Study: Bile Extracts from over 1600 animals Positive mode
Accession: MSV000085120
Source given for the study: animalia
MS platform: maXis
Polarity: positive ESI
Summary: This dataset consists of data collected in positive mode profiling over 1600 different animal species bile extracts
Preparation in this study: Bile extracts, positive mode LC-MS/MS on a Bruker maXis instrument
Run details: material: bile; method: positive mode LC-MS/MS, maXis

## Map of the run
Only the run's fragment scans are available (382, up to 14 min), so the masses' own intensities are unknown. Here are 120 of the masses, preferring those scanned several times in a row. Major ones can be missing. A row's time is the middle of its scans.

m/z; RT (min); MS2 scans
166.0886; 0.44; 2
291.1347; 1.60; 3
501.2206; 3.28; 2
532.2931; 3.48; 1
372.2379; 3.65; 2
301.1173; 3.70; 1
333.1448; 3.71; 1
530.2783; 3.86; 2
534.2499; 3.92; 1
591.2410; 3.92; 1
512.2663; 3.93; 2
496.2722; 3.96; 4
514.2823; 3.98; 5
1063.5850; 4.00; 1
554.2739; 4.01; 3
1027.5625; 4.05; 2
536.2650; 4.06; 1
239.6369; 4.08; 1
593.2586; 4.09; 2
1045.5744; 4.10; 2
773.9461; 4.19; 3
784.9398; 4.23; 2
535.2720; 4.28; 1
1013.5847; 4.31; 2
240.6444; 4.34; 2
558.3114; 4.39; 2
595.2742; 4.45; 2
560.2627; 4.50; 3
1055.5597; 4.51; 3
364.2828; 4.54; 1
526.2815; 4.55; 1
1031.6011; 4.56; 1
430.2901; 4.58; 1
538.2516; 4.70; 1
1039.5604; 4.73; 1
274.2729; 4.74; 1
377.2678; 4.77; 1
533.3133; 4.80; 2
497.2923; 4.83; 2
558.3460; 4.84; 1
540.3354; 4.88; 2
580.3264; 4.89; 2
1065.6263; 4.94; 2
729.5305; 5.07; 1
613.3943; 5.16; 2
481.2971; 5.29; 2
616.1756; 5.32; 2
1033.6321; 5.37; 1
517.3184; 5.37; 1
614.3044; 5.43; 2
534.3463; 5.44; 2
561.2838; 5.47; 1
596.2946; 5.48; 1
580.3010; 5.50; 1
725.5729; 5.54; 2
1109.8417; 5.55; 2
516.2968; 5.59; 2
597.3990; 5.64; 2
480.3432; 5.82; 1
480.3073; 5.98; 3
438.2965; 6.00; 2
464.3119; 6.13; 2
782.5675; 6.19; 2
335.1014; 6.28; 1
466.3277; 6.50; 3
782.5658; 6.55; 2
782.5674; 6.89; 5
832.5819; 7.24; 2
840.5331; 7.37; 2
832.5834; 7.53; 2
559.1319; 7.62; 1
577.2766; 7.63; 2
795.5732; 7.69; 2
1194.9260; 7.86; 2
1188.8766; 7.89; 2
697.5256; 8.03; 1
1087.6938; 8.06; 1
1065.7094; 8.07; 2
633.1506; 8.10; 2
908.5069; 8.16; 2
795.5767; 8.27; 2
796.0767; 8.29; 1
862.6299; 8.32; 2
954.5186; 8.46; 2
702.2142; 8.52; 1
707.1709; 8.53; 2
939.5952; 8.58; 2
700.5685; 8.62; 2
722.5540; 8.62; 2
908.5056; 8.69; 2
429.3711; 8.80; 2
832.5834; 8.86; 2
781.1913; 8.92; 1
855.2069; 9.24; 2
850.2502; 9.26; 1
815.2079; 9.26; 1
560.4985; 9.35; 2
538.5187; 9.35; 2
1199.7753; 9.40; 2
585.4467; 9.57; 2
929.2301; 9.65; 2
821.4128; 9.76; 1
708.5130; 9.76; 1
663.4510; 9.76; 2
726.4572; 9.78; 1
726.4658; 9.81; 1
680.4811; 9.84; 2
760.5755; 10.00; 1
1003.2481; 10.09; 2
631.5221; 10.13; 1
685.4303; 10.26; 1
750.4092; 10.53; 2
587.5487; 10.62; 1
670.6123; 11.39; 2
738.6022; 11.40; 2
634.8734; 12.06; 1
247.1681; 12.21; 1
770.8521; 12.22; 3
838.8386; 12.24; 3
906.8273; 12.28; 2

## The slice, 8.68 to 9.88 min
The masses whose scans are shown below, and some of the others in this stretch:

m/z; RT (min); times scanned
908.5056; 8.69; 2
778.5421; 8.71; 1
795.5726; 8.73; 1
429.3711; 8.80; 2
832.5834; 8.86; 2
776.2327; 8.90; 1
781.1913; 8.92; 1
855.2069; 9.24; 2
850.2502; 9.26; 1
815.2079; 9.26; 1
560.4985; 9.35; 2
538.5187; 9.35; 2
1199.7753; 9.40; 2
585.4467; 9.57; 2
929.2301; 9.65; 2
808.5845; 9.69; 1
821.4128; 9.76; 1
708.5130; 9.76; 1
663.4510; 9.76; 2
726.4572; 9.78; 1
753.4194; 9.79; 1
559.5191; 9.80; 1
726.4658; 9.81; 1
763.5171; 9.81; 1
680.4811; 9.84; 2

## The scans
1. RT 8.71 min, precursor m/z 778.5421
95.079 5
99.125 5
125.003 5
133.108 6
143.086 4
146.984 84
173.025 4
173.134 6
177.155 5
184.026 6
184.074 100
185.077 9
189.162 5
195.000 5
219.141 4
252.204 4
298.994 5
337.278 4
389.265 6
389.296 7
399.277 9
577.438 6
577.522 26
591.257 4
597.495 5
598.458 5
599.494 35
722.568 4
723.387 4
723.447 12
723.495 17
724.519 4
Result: Likely the lipid PC 36:6 (C44H76NO8P, [M+H]+). A better scan would help confirm this.
Peak assignments: 143.086 = C11H11+; 146.984 = C4H4O4P+; 298.994 = C11H8O8P+; 389.265 = C24H37O4+; 577.438 = C35H62O4P+; 577.522 = C37H69O4+; 723.495 = C41H72O8P+

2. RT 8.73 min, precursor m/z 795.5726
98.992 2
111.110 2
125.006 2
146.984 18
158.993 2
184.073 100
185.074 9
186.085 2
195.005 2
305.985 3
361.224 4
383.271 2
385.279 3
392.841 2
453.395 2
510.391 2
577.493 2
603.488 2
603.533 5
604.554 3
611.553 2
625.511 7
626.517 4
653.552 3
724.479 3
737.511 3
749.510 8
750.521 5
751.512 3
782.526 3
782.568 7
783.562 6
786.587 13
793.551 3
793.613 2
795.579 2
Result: Best ion formula, uncertain: C45H81NO8P+.

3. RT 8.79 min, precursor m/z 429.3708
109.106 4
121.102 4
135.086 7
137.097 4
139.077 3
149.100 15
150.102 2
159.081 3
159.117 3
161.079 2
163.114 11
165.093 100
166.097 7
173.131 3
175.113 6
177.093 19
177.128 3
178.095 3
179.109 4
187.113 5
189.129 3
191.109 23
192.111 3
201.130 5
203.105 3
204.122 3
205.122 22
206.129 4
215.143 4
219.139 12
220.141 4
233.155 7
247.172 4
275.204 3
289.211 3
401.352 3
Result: The ion is C29H49O2+. A better scan would help confirm this. Some main peaks are unassigned, so the spectrum may be mixed.

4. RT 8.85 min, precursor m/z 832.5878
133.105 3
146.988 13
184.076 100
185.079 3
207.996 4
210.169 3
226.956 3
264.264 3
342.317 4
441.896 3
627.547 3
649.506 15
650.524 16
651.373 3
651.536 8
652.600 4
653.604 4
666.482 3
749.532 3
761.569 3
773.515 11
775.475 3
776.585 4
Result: Likely the lipid PC 40:7 (C48H82NO8P, [M+H]+). A better scan would help confirm this.
Peak assignments: 184.076 = C12H10NO+; 773.515 = C45H74O8P+

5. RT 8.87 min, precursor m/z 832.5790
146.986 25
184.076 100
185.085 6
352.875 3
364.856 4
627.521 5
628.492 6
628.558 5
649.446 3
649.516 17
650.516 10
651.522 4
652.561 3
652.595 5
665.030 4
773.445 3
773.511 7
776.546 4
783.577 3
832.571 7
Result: Likely the lipid PC 40:7 (C48H82NO8P, [M+H]+). A better scan would help confirm this.
Peak assignments: 184.076 = C12H10NO+; 773.511 = C45H74O8P+

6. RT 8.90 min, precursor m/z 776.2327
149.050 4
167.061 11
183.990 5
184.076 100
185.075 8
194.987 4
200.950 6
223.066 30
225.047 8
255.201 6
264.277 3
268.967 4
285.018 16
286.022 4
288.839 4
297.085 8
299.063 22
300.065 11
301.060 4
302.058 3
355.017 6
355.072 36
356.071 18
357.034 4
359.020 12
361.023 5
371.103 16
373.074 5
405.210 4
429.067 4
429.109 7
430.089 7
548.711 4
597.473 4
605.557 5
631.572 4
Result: Likely siloxane background ion. A better scan would help confirm this.

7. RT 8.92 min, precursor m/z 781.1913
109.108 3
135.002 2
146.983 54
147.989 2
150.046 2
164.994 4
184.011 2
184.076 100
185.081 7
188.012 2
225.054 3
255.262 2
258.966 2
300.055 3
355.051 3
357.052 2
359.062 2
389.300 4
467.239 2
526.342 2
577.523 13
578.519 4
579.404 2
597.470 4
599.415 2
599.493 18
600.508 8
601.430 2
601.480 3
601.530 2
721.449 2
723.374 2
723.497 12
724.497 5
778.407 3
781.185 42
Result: Likely siloxane background ion. A better scan would help confirm this.

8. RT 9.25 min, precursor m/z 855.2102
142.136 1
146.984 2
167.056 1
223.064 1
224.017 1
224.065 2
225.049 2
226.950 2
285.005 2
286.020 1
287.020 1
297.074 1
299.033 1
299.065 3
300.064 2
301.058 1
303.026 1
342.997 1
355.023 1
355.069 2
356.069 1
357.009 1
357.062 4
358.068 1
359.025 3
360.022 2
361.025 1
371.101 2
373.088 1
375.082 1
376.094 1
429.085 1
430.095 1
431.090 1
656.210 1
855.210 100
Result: Best ion formula, uncertain: C42H40NaO18+. A better scan would help confirm this.
Peak assignments: 167.056 = C5H11O6+; 299.065 = C18H12NaO3+; 359.025 = C13H11O12+; 371.101 = C25H16NaO2+; 855.210 = C42H40NaO18+ precursor

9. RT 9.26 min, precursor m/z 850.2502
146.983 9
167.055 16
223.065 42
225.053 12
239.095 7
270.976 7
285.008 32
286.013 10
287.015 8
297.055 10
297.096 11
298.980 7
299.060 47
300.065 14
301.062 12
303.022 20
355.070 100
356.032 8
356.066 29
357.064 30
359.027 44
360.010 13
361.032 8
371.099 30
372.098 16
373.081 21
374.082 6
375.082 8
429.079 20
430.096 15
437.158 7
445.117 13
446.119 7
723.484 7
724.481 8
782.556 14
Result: Likely siloxane background ion.

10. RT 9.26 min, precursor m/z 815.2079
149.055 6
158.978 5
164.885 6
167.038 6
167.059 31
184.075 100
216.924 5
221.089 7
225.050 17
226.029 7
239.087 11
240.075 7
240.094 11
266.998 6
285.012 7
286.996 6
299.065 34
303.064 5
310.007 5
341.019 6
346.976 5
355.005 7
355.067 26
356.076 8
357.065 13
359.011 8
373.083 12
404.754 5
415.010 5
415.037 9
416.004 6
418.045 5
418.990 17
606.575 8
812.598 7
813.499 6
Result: Likely siloxane background ion. A better scan would help confirm this.

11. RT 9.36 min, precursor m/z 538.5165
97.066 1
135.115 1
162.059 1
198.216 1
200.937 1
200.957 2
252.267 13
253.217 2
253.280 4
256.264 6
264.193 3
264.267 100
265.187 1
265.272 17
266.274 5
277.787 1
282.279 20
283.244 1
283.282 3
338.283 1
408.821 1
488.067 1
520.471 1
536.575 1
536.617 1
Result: Cer 18:1;O2/16:0, C34H67NO3, [M+H]+; ceramide by its class-specific fragments.
Peak assignments: 252.267 = C17H34N+; 256.264 = C16H34NO+; 264.267 = C18H34N+; 282.279 = C18H36NO+

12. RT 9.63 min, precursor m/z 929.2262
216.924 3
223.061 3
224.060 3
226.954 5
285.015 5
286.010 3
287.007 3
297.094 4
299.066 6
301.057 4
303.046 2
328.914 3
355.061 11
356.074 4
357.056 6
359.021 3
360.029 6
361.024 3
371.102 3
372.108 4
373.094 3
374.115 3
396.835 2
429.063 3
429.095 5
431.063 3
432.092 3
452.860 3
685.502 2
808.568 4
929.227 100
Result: Likely siloxane background ion. A better scan would help confirm this.

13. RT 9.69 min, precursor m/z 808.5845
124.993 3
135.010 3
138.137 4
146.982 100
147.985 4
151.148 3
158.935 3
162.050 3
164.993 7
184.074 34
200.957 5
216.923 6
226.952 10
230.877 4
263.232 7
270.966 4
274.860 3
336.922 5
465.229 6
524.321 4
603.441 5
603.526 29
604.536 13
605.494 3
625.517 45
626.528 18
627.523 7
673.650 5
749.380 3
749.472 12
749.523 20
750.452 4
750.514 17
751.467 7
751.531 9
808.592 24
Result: Best ion formula, uncertain: C46H83NO8P+. Likely class: Glycerophospholipids.
Peak assignments: 603.441 = C33H64O7P+; 751.531 = C43H76O8P+; 808.592 = C46H83NO8P+ precursor

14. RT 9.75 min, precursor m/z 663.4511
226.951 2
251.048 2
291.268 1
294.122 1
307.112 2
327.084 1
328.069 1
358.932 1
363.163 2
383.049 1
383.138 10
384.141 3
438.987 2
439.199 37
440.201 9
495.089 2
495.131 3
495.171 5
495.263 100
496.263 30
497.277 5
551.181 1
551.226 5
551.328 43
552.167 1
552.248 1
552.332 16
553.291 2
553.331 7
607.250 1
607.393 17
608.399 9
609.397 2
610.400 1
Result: Putatively Tris(2,4-di-tert-butylphenyl)phosphate (C42H63O4P, [M+H]+): CC(C)(C)c1ccc(OP(=O)(Oc2ccc(C(C)(C)C)cc2C(C)(C)C)Oc2ccc(C(C)(C)C)cc2C(C)(C)C)c(C(C)(C)C)c1.
Peak assignments: 383.138 = C22H24O4P+; 495.263 = C30H40O4P+; 497.277 = C30H42O4P+; 551.328 = C34H48O4P+; 607.393 = C38H56O4P+

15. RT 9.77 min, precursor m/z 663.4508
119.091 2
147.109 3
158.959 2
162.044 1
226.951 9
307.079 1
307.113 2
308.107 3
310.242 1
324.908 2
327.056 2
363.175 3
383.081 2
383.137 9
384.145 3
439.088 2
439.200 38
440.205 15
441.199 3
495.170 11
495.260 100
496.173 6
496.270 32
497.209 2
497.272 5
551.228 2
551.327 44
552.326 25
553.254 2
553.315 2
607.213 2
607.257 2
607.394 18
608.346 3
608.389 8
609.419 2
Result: [M+H]+ of C42H63O4P, probably Tris(2,4-di-tert-butylphenyl)phosphate, CC(C)(C)c1ccc(OP(=O)(Oc2ccc(C(C)(C)C)cc2C(C)(C)C)Oc2ccc(C(C)(C)C)cc2C(C)(C)C)c(C(C)(C)C)c1. Some main peaks are unassigned, so the spectrum may be mixed.

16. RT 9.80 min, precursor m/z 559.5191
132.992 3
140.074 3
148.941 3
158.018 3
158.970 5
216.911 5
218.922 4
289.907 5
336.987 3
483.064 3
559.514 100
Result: Likely inorganic or metal-containing ion. A better scan would help confirm this.

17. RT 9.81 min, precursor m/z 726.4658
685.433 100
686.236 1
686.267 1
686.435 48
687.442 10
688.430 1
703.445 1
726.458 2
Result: Tentative formulas, best first: C35H68NO14+ 0.25.

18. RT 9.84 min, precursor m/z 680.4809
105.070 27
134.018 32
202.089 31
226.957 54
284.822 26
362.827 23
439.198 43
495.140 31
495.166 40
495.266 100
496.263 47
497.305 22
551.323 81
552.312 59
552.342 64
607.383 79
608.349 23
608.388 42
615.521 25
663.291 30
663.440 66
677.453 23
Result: Appears at about the same time as scan 14, and together they fit one molecule, C42H63O4P, as [M+H]+ there and [M+NH4]+ here. That would make the ion C42H67NO4P+.

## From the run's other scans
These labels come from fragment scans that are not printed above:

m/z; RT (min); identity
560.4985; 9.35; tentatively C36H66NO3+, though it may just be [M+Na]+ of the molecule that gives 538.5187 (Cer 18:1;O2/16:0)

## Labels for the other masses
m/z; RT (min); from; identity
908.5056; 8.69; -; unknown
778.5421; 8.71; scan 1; likely PC 36:6, C44H76NO8P [M+H]+
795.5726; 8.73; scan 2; perhaps an isotope peak of C45H81NO8P+
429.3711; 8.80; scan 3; probably C29H49O2+ (the spectrum may be mixed)
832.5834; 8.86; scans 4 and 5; likely PC 40:7, C48H82NO8P [M+H]+
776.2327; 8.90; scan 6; probably a siloxane background ion
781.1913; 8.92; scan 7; probably a siloxane background ion
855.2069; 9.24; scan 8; tentatively C42H40NaO18+
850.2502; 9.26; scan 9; probably a siloxane background ion
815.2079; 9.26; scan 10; probably a siloxane background ion
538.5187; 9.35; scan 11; Cer 18:1;O2/16:0, C34H67NO3 [M+H]+
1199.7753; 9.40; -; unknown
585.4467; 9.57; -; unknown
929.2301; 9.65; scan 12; probably a siloxane background ion
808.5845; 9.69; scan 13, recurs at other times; tentatively C46H83NO8P+ (perhaps background, or a peak's tail)
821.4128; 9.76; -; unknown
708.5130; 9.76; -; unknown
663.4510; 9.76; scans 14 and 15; putatively Tris(2,4-di-tert-butylphenyl)phosphate, C42H63O4P [M+H]+, usually a lab contaminant
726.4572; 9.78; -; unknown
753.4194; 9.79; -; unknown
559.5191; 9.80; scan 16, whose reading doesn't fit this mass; unknown
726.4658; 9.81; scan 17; unknown
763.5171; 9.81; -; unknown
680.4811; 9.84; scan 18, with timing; probably [M+NH4]+ of the molecule that gives 663.4510 (putatively Tris(2,4-di-tert-butylphenyl)phosphate), usually a lab contaminant

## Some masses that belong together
- At 9.76 min, 2 masses probably come from one molecule, putatively Tris(2,4-di-tert-butylphenyl)phosphate (C42H63O4P), usually a lab contaminant: 663.4510 [M+H]+ and 680.4811 [M+NH4]+.